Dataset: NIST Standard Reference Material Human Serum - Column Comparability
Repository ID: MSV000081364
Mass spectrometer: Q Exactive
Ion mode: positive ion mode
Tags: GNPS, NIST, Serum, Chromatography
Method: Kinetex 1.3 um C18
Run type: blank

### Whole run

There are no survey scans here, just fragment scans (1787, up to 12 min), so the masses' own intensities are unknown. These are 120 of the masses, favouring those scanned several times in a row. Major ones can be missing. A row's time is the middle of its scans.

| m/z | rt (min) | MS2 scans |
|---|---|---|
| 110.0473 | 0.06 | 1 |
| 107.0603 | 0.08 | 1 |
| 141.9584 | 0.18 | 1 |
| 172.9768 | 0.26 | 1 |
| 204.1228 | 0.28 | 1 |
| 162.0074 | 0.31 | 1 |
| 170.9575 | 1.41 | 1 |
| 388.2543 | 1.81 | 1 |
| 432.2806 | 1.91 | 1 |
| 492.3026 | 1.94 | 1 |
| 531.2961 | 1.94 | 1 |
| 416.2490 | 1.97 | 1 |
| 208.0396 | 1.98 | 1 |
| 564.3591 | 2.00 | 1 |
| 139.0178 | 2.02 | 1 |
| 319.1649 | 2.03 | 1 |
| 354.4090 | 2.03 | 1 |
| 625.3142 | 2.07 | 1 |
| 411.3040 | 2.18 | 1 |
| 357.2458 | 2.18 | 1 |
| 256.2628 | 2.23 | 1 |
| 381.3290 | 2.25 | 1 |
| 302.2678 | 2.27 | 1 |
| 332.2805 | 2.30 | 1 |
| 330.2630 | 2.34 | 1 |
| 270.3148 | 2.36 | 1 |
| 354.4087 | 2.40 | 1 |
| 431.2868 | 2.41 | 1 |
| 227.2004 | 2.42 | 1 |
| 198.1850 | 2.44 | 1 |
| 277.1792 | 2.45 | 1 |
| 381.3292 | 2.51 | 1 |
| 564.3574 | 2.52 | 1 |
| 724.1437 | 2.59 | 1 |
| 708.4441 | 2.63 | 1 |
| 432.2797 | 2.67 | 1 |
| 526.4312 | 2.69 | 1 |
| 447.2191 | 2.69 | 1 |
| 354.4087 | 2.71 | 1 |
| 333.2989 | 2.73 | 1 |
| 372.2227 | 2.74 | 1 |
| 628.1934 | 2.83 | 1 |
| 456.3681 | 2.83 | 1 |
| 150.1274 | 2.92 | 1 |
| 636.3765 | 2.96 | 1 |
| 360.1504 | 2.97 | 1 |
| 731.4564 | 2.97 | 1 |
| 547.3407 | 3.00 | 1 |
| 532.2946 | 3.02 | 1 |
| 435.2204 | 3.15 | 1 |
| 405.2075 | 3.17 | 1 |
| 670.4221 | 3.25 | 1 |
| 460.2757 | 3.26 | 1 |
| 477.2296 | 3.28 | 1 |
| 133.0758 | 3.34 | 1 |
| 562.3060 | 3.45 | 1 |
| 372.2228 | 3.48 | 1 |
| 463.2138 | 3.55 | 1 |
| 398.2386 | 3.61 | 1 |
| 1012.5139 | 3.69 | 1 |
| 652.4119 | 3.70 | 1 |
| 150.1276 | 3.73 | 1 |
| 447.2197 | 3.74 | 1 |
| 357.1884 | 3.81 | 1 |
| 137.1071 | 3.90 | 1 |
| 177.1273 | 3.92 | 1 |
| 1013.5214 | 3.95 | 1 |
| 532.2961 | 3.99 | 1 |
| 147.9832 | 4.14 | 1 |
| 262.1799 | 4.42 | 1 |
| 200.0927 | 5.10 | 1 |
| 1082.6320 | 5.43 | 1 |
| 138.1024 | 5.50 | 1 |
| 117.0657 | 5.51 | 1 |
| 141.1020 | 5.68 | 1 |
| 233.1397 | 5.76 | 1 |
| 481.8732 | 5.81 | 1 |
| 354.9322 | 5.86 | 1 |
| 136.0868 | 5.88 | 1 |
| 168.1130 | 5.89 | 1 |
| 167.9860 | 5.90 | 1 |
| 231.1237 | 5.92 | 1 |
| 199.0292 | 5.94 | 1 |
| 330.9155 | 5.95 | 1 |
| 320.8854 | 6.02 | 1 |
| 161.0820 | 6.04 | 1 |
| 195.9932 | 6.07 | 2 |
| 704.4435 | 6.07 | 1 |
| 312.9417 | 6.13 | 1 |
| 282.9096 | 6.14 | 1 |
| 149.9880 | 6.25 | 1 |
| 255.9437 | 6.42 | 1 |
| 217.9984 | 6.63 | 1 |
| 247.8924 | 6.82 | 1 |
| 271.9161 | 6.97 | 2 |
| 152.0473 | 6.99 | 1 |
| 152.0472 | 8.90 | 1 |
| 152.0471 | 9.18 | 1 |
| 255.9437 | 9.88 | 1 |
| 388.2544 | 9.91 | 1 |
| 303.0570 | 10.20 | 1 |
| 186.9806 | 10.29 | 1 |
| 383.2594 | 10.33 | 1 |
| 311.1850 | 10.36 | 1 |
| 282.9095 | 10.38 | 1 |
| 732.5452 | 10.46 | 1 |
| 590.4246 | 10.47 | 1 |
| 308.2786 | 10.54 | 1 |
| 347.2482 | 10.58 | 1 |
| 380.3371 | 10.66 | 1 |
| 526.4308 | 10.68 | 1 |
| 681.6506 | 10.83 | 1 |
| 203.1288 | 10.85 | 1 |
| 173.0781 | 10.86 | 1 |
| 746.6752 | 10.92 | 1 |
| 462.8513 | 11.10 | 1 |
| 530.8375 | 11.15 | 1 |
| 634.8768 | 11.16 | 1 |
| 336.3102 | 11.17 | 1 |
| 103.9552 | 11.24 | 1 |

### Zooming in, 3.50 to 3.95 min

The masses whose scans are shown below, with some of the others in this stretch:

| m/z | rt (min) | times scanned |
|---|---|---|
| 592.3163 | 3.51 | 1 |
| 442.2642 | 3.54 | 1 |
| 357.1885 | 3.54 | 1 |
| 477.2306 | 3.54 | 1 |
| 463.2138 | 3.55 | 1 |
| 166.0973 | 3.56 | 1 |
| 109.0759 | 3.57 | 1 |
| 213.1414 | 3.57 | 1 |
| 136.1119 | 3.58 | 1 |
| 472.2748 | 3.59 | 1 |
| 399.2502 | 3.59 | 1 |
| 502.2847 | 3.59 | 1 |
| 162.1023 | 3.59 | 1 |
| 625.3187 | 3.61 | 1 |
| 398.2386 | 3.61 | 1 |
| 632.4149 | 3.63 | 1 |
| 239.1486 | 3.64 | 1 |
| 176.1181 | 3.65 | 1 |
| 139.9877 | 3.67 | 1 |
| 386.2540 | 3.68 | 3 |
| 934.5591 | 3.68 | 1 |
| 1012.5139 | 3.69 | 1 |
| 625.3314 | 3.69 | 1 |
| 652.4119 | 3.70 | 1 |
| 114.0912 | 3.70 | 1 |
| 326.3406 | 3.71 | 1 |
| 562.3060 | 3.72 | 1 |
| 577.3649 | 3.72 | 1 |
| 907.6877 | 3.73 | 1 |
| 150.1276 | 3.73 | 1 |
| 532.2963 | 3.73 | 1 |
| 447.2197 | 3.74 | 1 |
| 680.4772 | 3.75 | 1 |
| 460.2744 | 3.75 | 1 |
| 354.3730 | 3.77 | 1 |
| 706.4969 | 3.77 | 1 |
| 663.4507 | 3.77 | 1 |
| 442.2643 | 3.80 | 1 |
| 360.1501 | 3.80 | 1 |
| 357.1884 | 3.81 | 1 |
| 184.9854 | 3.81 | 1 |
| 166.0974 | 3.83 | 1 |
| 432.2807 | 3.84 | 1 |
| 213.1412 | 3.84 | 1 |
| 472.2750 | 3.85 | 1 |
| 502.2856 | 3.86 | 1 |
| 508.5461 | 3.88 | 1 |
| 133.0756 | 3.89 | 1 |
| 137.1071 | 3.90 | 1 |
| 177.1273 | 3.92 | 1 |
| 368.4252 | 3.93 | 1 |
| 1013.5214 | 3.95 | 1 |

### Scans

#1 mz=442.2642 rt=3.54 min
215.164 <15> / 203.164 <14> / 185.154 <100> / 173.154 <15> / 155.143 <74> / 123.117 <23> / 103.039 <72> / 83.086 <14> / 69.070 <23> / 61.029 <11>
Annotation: Ion C19H40NO10+, likely [M+NH4]+ of C19H36O10; structure open.
Fragment ions: 61.029: C2H5O2+; 69.070: C5H9+; 83.086: C6H11+; 103.039: C4H7O3+; 123.117: C9H15+; 155.143: C10H19O+; 173.154: C10H21O2+; 185.154: C11H21O2+; 203.164: C11H23O3+; 215.164: C12H23O3+

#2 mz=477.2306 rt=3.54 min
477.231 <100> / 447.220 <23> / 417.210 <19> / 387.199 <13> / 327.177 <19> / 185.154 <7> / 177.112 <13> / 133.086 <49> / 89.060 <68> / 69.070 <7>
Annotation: Ion C20H38NaO11+, likely [M+Na]+ of C20H38O11; structure open. Another ion of the same compound would help confirm this.
Fragment ions: 69.070: C5H9+; 89.060: C4H9O2+; 133.086: C6H13O3+; 177.112: C8H17O4+; 185.154: C11H21O2+; 327.177: C15H28NaO6+; 387.199: C17H32NaO8+ (C3H6O3 lost); 417.210: C18H34NaO9+ (C2H4O2 lost); 447.220: C19H36NaO10+ (CH2O lost); 477.231: C20H38NaO11+ (precursor)

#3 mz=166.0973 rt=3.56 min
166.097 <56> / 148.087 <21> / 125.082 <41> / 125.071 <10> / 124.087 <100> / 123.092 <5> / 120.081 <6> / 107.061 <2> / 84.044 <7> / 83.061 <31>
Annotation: Ion C8H12N3O+, likely [M+H]+ of C8H11N3O; structure open.
Fragment ions: 83.061: C4H7N2+ (C4H5NO lost); 84.044: C4H6NO+ (C4H6N2 lost); 123.092: C7H11N2+ (HNCO lost); 124.087: C6H10N3+ (C2H2O lost); 125.071: C6H9N2O+ (C2H3N lost); 148.087: C8H10N3+ (H2O lost); 166.097: C8H12N3O+ (precursor)
Candidates for C8H11N3O [M+H]+, with the chance of each: N-(2,5-dimethylpyrimidin-4-yl)acetamide, CC(=O)Nc1nc(C)ncc1C (in silico), p=9%; CC(=O)Nc1cnc(C)nc1C (in silico), p=4%; CC(=O)Nc1nc(C)cnc1C (in silico), p=4%; not listed, p=83%

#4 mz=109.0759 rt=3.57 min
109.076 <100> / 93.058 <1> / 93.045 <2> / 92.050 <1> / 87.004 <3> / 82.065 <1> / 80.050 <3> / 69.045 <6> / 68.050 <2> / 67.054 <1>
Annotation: The ion is C6H9N2+.
Fragment ions: 67.054: C5H7+ (CH2N2 lost); 68.050: C4H6N+ (C2H3N lost); 69.045: C3H5N2+ (C3H4 lost); 80.050: C5H6N+ (CH3N lost); 82.065: C5H8N+ (HCN lost); 92.050: C6H6N+ (NH3 lost); 93.045: C5H5N2+ (CH4 lost); 109.076: C6H9N2+ (precursor)

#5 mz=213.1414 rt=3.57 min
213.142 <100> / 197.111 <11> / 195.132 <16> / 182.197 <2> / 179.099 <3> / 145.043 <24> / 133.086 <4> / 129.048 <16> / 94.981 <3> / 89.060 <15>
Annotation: Precursor loses H2O to 195.132. No formula scored well. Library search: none.

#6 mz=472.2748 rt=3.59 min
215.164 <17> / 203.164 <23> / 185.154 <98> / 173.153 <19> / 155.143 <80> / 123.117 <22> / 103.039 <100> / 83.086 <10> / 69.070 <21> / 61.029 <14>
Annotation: Ion C20H42NO11+, likely [M+NH4]+ of C20H38O11; structure open.
Fragment ions: 61.029: C2H5O2+; 69.070: C5H9+; 83.086: C6H11+; 103.039: C4H7O3+; 123.117: C9H15+; 155.143: C10H19O+; 173.153: C10H21O2+; 185.154: C11H21O2+; 203.164: C11H23O3+; 215.164: C12H23O3+

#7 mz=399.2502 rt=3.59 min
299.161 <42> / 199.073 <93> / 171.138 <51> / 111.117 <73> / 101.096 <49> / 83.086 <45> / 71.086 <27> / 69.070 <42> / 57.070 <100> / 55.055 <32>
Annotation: Likely Tri(butoxyethyl)phosphate, CCCCOCCOP(=O)(OCCOCCCC)OCCOCCCC (C18H39O7P, [M+H]+). Likely class: Organic phosphoric acids and derivatives.
Fragment ions: 55.055: C4H7+; 57.070: C4H9+ from *CCCC; 69.070: C5H9+; 71.086: C5H11+; 83.086: C6H11+; 101.096: C6H13O+ from *CCOCCCC; 111.117: C8H15+; 171.138: C10H19O2+; 199.073: C6H16O5P+; 299.161: C12H28O6P+ from *OP(=O)(OCCOCCCC)OCCOCCCC
Candidates for C18H39O7P [M+H]+, with the chance of each: Tri(butoxyethyl)phosphate, CCCCOCCOP(=O)(OCCOCCCC)OCCOCCCC, p=80%; tris[2-(2-methylpropoxy)ethyl] phosphate, CC(C)COCCOP(=O)(OCCOCC(C)C)OCCOCC(C)C, p=4%; not listed, p=16%

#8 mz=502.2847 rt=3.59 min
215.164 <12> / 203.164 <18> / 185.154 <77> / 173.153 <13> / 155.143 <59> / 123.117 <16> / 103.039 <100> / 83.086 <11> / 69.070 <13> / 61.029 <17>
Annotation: Ion C21H44NO12+, likely [M+NH4]+ of C21H40O12; structure open.
Fragment ions: 61.029: C2H5O2+; 69.070: C5H9+; 83.086: C6H11+; 103.039: C4H7O3+; 123.117: C9H15+; 155.143: C10H19O+; 173.153: C10H21O2+; 185.154: C11H21O2+; 203.164: C11H23O3+; 215.164: C12H23O3+

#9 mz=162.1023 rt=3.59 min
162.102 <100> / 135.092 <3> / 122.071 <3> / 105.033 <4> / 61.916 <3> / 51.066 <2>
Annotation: Ion formula probably C9H12N3+.

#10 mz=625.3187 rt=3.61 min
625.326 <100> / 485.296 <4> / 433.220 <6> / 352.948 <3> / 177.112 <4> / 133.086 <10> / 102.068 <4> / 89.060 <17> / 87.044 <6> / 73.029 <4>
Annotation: Small ions: 133.086 C6H13O3+, 89.060 C4H9O2+, 87.044 C4H7O2+, 73.029 C3H5O2+. Commonly read as 133.086 (polyethylene glycol unit), 89.060 (polyethylene glycol unit), though other structures fit. Candidate ion formulas, none certain: C30H50NaO12+, score 0.24; C32H49O12+, score 0.09. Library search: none.

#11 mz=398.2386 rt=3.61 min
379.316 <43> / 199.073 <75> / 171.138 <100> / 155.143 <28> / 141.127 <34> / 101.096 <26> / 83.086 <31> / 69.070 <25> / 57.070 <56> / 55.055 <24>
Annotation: Small ions: 171.138 C10H19O2+, 155.143 C10H19O+, 141.127 C9H17O+, 101.096 C6H13O+, 83.086 C6H11+, 69.070 C5H9+, 57.070 C4H9+, 55.055 C4H7+. No formula scored well. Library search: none.

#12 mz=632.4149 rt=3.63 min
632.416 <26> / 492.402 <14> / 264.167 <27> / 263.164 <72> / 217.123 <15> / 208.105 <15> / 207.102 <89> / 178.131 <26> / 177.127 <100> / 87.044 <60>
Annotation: Ion C36H58NO8+, likely [M+NH4]+ of C36H54O8; structure open.
Fragment ions: 87.044: C4H7O2+; 177.127: C12H17O+; 207.102: C12H15O3+; 217.123: C14H17O2+; 263.164: C16H23O3+; 632.416: C36H58NO8+ (precursor)
Candidates for C36H54O8 [M+NH4]+, with the chance of each: Cc1cc(CCC(=O)OCCOCCCCOCCOC(=O)CCc2cc(C)c(O)c(C(C)(C)C)c2)cc(C(C)(C)C)c1O (in silico), p=16%; not listed, p=84%

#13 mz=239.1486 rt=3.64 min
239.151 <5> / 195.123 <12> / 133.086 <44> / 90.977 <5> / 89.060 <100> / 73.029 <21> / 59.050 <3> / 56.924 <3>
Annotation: Likely pentaethylene glycol, OCCOCCOCCOCCOCCO or a close isomer (C10H22O6, [M+H]+). Likely class: Organooxygen compounds.
Fragment ions: 73.029: C3H5O2+; 89.060: C4H9O2+; 133.086: C6H13O3+; 195.123: C8H19O5+ (C2H4O lost); 239.151: C10H23O6+ (precursor)
Candidates for C10H22O6 [M+H]+, with the chance of each: pentaethylene glycol, OCCOCCOCCOCCOCCO, p=43%; not listed, p=57%

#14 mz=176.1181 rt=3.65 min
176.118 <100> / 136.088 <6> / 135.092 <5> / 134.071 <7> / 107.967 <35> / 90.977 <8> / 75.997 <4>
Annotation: The ion is C10H14N3+. A better scan would help confirm this.

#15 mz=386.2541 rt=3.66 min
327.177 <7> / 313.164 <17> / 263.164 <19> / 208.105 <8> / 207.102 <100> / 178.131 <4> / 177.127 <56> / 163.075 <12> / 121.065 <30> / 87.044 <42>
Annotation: Likely Cc1cc(CCC(=O)OCCOCCOCCO)cc(C(C)(C)C)c1O (C20H32O6, [M+NH4]+). Likely class: Benzene and substituted derivatives.
Fragment ions: 87.044: C4H7O2+; 121.065: C8H9O+; 163.075: C10H11O2+; 177.127: C12H17O+ from *Cc1cc(C)c(O)c(C(C)(C)C)c1; 207.102: C12H15O3+; 313.164: C16H25O6+ from *c1cc(CCC(=O)OCCOCCOCCO)cc(C)c1O
Candidates for C20H32O6 [M+NH4]+, with the chance of each: Cc1cc(CCC(=O)OCCOCCOCCO)cc(C(C)(C)C)c1O, p=80%; not listed, p=20%

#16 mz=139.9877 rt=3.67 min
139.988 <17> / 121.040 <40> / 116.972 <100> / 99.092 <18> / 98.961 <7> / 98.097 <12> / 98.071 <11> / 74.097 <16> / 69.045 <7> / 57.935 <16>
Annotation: Reads as nickel adduct ion (NiC4H6N2+).

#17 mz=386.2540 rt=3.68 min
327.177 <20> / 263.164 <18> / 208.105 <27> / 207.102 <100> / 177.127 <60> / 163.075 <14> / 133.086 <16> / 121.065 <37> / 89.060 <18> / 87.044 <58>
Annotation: Likely Cc1cc(CCC(=O)OCCOCCOCCO)cc(C(C)(C)C)c1O (C20H32O6, [M+NH4]+). Likely class: Benzene and substituted derivatives.
Fragment ions: 87.044: C4H7O2+; 89.060: C4H9O2+ from *CCOCCO; 121.065: C8H9O+; 133.086: C6H13O3+ from *CCOCCOCCO; 163.075: C10H11O2+; 177.127: C12H17O+ from *Cc1cc(C)c(O)c(C(C)(C)C)c1; 207.102: C12H15O3+
Candidates for C20H32O6 [M+NH4]+, with the chance of each: Cc1cc(CCC(=O)OCCOCCOCCO)cc(C(C)(C)C)c1O, p=77%; not listed, p=23%

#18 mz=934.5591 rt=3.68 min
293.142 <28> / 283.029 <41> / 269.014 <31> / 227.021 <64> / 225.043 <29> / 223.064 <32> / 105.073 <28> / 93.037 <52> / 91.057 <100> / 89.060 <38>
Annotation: Small ions: 89.060 C4H9O2+. Commonly read as 89.060 (polyethylene glycol unit), though other structures fit. No formula scored well. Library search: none.

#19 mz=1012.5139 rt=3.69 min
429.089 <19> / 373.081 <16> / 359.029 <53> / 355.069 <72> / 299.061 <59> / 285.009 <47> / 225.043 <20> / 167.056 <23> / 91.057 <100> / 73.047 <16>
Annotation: Reads as siloxane background ion.

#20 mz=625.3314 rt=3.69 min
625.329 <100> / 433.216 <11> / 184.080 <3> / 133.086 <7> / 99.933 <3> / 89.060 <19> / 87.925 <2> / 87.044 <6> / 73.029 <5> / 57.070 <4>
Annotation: Small ions: 133.086 C6H13O3+, 89.060 C4H9O2+, 87.044 C4H7O2+, 73.029 C3H5O2+, 57.070 C4H9+. Commonly read as 133.086 (polyethylene glycol unit), 89.060 (polyethylene glycol unit), though other structures fit. Candidate ion formulas, none certain: C31H49N2O11+, score 0.09. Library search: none.

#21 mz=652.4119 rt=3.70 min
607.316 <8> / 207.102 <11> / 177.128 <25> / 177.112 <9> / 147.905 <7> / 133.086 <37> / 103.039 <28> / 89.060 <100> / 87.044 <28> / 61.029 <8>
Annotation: Likely HO-PEG14-OH, OCCOCCOCCOCCOCCOCCOCCOCCOCCOCCOCCOCCOCCOCCO or a close isomer (C28H58O15, [M+NH4]+). Likely class: Organooxygen compounds.
Fragment ions: 61.029: C2H5O2+; 87.044: C4H7O2+; 89.060: C4H9O2+; 103.039: C4H7O3+; 133.086: C6H13O3+; 177.112: C8H17O4+; 177.128: C12H17O+; 207.102: C12H15O3+
Candidates for C28H58O15 [M+NH4]+, with the chance of each: HO-PEG14-OH, OCCOCCOCCOCCOCCOCCOCCOCCOCCOCCOCCOCCOCCOCCO, p=40%; not listed, p=60%

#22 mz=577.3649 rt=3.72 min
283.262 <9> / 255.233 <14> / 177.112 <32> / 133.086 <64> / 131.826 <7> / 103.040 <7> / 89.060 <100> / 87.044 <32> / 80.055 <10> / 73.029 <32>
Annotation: Small ions: 133.086 C6H13O3+, 103.040 C4H7O3+, 89.060 C4H9O2+, 87.044 C4H7O2+, 73.029 C3H5O2+. Commonly read as 133.086 (polyethylene glycol unit), 89.060 (polyethylene glycol unit), though other structures fit. No formula scored well. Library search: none.

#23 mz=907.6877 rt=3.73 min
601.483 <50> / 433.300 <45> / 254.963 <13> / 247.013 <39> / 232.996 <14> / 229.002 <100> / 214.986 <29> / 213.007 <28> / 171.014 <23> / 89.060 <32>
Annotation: Small ions: 89.060 C4H9O2+. Commonly read as 89.060 (polyethylene glycol unit), though other structures fit. No formula scored well. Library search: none.

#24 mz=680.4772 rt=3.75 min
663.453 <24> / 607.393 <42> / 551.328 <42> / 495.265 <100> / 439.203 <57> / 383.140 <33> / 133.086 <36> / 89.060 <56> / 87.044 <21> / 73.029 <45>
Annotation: [M+NH4]+ of C42H63O4P; a weak lead is Tris(2,4-di-tert-butylphenyl)phosphate, CC(C)(C)c1ccc(OP(=O)(Oc2ccc(C(C)(C)C)cc2C(C)(C)C)Oc2ccc(C(C)(C)C)cc2C(C)(C)C)c(C(C)(C)C)c1 or something close to it.
Fragment ions: 383.140: C22H24O4P+; 439.203: C26H32O4P+; 495.265: C30H40O4P+; 551.328: C34H48O4P+; 607.393: C38H56O4P+ (C4H11N lost); 663.453: C42H64O4P+ (NH3 lost)
Candidates for C42H63O4P [M+NH4]+, with the chance of each: Tris(2,4-di-tert-butylphenyl)phosphate, CC(C)(C)c1ccc(OP(=O)(Oc2ccc(C(C)(C)C)cc2C(C)(C)C)Oc2ccc(C(C)(C)C)cc2C(C)(C)C)c(C(C)(C)C)c1, p=23%; tris(3,5-ditert-butylphenyl) phosphate, CC(C)(C)c1cc(OP(=O)(Oc2cc(C(C)(C)C)cc(C(C)(C)C)c2)Oc2cc(C(C)(C)C)cc(C(C)(C)C)c2)cc(C(C)(C)C)c1, p=6%; not listed, p=71%

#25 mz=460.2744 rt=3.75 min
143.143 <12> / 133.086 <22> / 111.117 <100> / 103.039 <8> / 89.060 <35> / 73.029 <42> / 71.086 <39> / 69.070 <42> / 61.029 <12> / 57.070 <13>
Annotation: Ion formula probably C19H42NO11+.
Fragment ions: 57.070: C4H9+; 61.029: C2H5O2+; 69.070: C5H9+; 71.086: C5H11+; 73.029: C3H5O2+; 89.060: C4H9O2+; 103.039: C4H7O3+; 111.117: C8H15+; 133.086: C6H13O3+; 143.143: C9H19O+
Candidates for C19H38O11 [M+NH4]+, with the chance of each: O=C(O)CCOCCOCCOCCOCCOCCOCCOCCOCCO, p=9%; O=COCCOCCOCCOCCOCCOCCOCCOCCOCCO (in silico), p=5%; not listed, p=86%

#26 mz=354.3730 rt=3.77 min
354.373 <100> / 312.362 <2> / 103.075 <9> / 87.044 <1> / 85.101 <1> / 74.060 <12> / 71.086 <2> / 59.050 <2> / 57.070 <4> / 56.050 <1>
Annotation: Precursor loses C2H2O to 312.362. Small ions: 103.075 C5H11O2+, 87.044 C4H7O2+, 85.101 C6H13+, 74.060 C3H8NO+, 71.086 C5H11+, 59.050 C3H7O+, 57.070 C4H9+. No formula scored well. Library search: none.

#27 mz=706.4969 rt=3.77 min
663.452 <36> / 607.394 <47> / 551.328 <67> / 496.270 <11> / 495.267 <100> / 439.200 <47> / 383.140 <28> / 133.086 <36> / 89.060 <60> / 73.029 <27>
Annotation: Small ions: 133.086 C6H13O3+, 89.060 C4H9O2+, 73.029 C3H5O2+. Commonly read as 133.086 (polyethylene glycol unit), 89.060 (polyethylene glycol unit), though other structures fit. No formula scored well. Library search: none.

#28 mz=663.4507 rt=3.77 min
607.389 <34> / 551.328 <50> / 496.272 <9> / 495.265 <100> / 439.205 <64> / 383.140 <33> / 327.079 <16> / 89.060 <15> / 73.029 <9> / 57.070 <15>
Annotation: Appears at about the same time as scan 24, and the two masses fit one molecule, C42H63O4P, as [M+NH4]+ there and [M+H]+ here. Likely Tris(2,4-di-tert-butylphenyl)phosphate, CC(C)(C)c1ccc(OP(=O)(Oc2ccc(C(C)(C)C)cc2C(C)(C)C)Oc2ccc(C(C)(C)C)cc2C(C)(C)C)c(C(C)(C)C)c1 or a close isomer (C42H63O4P, [M+H]+). Likely class: Organic phosphoric acids and derivatives.
Fragment ions: 57.070: C4H9+; 327.079: C18H16O4P+; 383.140: C22H24O4P+; 439.205: C26H32O4P+; 495.265: C30H40O4P+; 551.328: C34H48O4P+; 607.389: C38H56O4P+ (C4H8 lost)
Candidates for C42H63O4P [M+H]+, with the chance of each: Tris(2,4-di-tert-butylphenyl)phosphate, CC(C)(C)c1ccc(OP(=O)(Oc2ccc(C(C)(C)C)cc2C(C)(C)C)Oc2ccc(C(C)(C)C)cc2C(C)(C)C)c(C(C)(C)C)c1, p=46%; not listed, p=54%

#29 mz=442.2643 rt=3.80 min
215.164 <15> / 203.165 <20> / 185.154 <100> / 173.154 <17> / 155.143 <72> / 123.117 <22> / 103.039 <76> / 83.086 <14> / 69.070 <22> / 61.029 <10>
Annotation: Ion C19H40NO10+, likely [M+NH4]+ of C19H36O10; structure open.
Fragment ions: 61.029: C2H5O2+; 69.070: C5H9+; 83.086: C6H11+; 103.039: C4H7O3+; 123.117: C9H15+; 155.143: C10H19O+; 173.154: C10H21O2+; 185.154: C11H21O2+; 203.165: C11H23O3+; 215.164: C12H23O3+

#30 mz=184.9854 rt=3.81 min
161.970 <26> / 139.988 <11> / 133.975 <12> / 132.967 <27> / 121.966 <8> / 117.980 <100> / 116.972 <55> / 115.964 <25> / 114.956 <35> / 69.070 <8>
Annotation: Reads as inorganic or metal-containing ion.

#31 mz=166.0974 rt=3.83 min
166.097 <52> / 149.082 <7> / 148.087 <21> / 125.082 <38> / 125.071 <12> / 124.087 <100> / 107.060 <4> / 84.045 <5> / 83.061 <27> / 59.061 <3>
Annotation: Ion C8H12N3O+, likely [M+H]+ of C8H11N3O; structure open.
Fragment ions: 83.061: C4H7N2+ (C4H5NO lost); 84.045: C4H6NO+ (C4H6N2 lost); 107.060: C6H7N2+ (C2H5NO lost); 124.087: C6H10N3+ (C2H2O lost); 125.071: C6H9N2O+ (C2H3N lost); 148.087: C8H10N3+ (H2O lost); 166.097: C8H12N3O+ (precursor)
Candidates for C8H11N3O [M+H]+, with the chance of each: N-(2,5-dimethylpyrimidin-4-yl)acetamide, CC(=O)Nc1nc(C)ncc1C (in silico), p=9%; CC(=O)Nc1cnc(C)nc1C (in silico), p=4%; CC(=O)Nc1nc(C)cnc1C (in silico), p=4%; not listed, p=83%

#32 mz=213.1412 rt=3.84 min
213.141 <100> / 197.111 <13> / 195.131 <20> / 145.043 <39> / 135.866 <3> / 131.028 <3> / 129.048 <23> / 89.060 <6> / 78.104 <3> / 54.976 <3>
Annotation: Precursor loses H2O to 195.131. No formula scored well. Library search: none.

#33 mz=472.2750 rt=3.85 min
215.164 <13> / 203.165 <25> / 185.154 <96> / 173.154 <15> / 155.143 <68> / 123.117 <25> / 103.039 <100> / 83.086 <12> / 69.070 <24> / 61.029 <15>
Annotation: Ion C20H42NO11+, likely [M+NH4]+ of C20H38O11; structure open.
Fragment ions: 61.029: C2H5O2+; 69.070: C5H9+; 83.086: C6H11+; 103.039: C4H7O3+; 123.117: C9H15+; 155.143: C10H19O+; 173.154: C10H21O2+; 185.154: C11H21O2+; 203.165: C11H23O3+; 215.164: C12H23O3+

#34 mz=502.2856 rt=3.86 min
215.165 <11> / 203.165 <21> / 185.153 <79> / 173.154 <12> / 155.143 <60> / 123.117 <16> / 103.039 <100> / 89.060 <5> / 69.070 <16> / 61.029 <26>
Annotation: Ion C21H44NO12+, likely [M+NH4]+ of C21H40O12; structure open.
Fragment ions: 61.029: C2H5O2+; 69.070: C5H9+; 89.060: C4H9O2+; 103.039: C4H7O3+; 123.117: C9H15+; 155.143: C10H19O+; 173.154: C10H21O2+; 185.153: C11H21O2+; 203.165: C11H23O3+; 215.165: C12H23O3+

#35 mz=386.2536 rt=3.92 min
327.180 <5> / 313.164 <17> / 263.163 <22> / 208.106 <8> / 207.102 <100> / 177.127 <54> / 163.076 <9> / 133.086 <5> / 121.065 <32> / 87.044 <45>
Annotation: Likely Cc1cc(CCC(=O)OCCOCCOCCO)cc(C(C)(C)C)c1O (C20H32O6, [M+NH4]+). Likely class: Benzene and substituted derivatives.
Fragment ions: 87.044: C4H7O2+; 121.065: C8H9O+; 133.086: C6H13O3+ from *CCOCCOCCO; 163.076: C10H11O2+; 177.127: C12H17O+ from *Cc1cc(C)c(O)c(C(C)(C)C)c1; 207.102: C12H15O3+; 313.164: C16H25O6+ from *c1cc(CCC(=O)OCCOCCOCCO)cc(C)c1O; 327.180: C17H27O6+ (C3H9N lost)
Candidates for C20H32O6 [M+NH4]+, with the chance of each: Cc1cc(CCC(=O)OCCOCCOCCO)cc(C(C)(C)C)c1O, p=80%; not listed, p=20%

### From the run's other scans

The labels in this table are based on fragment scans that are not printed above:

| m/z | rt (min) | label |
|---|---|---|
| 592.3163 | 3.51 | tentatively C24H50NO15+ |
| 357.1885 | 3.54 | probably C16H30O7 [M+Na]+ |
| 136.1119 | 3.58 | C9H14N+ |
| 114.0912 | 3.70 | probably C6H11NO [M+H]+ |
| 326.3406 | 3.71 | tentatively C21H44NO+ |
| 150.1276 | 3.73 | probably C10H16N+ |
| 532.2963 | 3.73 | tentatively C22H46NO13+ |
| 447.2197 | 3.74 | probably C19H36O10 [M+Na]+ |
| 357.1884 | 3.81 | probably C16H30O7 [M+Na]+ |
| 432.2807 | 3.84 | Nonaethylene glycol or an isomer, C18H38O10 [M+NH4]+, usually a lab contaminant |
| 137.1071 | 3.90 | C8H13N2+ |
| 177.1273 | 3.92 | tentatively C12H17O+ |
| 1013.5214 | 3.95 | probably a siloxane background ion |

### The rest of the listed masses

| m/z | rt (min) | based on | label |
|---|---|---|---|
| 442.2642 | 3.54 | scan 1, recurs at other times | probably C19H36O10 [M+NH4]+ (perhaps background, or a peak's tail) |
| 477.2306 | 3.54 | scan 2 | probably C20H38O11 [M+Na]+ |
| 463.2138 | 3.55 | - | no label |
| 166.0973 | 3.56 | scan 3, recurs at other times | probably C8H11N3O [M+H]+ (perhaps background, or a peak's tail) |
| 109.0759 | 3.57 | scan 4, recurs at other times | C6H9N2+ (perhaps background, or a peak's tail) |
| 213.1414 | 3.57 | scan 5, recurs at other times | no label (perhaps background, or a peak's tail) |
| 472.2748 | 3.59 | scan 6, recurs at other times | probably C20H38O11 [M+NH4]+ (perhaps background, or a peak's tail) |
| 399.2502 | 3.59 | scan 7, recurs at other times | likely Tri(butoxyethyl)phosphate, C18H39O7P [M+H]+, usually a lab contaminant (perhaps background, or a peak's tail) |
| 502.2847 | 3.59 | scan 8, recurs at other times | probably C21H40O12 [M+NH4]+ (perhaps background, or a peak's tail) |
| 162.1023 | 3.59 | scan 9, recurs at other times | tentatively C9H12N3+ (perhaps background, or a peak's tail) |
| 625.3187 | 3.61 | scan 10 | no label |
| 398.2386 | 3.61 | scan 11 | no label |
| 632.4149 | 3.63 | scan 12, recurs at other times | probably C36H54O8 [M+NH4]+ (perhaps background, or a peak's tail) |
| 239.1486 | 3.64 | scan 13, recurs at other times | likely pentaethylene glycol or an isomer, C10H22O6 [M+H]+, usually a lab contaminant (perhaps background, or a peak's tail) |
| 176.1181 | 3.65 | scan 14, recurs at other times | probably C10H14N3+ (perhaps background, or a peak's tail) |
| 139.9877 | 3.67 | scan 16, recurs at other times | probably a nickel adduct ion (perhaps background, or a peak's tail) |
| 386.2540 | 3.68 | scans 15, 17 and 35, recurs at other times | likely Cc1cc(CCC(=O)OCCOCCOCCO)cc(C(C)(C)C)c1O, C20H32O6 [M+NH4]+, usually a lab contaminant (perhaps background, or a peak's tail) |
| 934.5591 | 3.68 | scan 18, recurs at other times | no label (perhaps background, or a peak's tail) |
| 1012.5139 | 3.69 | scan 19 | probably a siloxane background ion |
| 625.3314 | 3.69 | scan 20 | no label |
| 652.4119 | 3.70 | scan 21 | likely HO-PEG14-OH or an isomer, C28H58O15 [M+NH4]+, usually a lab contaminant |
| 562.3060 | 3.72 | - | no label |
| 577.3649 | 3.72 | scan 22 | no label |
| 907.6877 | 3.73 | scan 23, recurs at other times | no label (perhaps background, or a peak's tail) |
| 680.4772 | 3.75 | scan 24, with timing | probably [M+NH4]+ of the molecule that gives 663.4507 (likely Tris(2,4-di-tert-butylphenyl)phosphate or an isomer), usually a lab contaminant |
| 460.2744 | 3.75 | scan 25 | tentatively C19H42NO11+ |
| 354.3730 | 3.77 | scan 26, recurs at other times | no label (perhaps background, or a peak's tail) |
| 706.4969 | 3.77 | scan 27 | no label |
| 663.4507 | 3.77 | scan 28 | likely Tris(2,4-di-tert-butylphenyl)phosphate or an isomer, C42H63O4P [M+H]+, usually a lab contaminant |
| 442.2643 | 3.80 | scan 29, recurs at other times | probably C19H36O10 [M+NH4]+ (perhaps background, or a peak's tail) |
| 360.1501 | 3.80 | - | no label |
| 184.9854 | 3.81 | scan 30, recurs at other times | probably an inorganic or metal-containing ion (perhaps background, or a peak's tail) |
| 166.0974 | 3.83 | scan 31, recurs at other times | probably C8H11N3O [M+H]+ (perhaps background, or a peak's tail) |
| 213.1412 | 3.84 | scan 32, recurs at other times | no label (perhaps background, or a peak's tail) |
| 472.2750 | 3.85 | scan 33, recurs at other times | probably C20H38O11 [M+NH4]+ (perhaps background, or a peak's tail) |
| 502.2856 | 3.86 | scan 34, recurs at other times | probably C21H40O12 [M+NH4]+ (perhaps background, or a peak's tail) |
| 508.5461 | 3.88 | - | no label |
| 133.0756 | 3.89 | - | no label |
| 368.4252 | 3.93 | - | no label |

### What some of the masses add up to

- At 3.77 min, 2 masses probably come from one molecule, likely Tris(2,4-di-tert-butylphenyl)phosphate or an isomer (C42H63O4P), usually a lab contaminant: 663.4507 [M+H]+ and 680.4772 [M+NH4]+.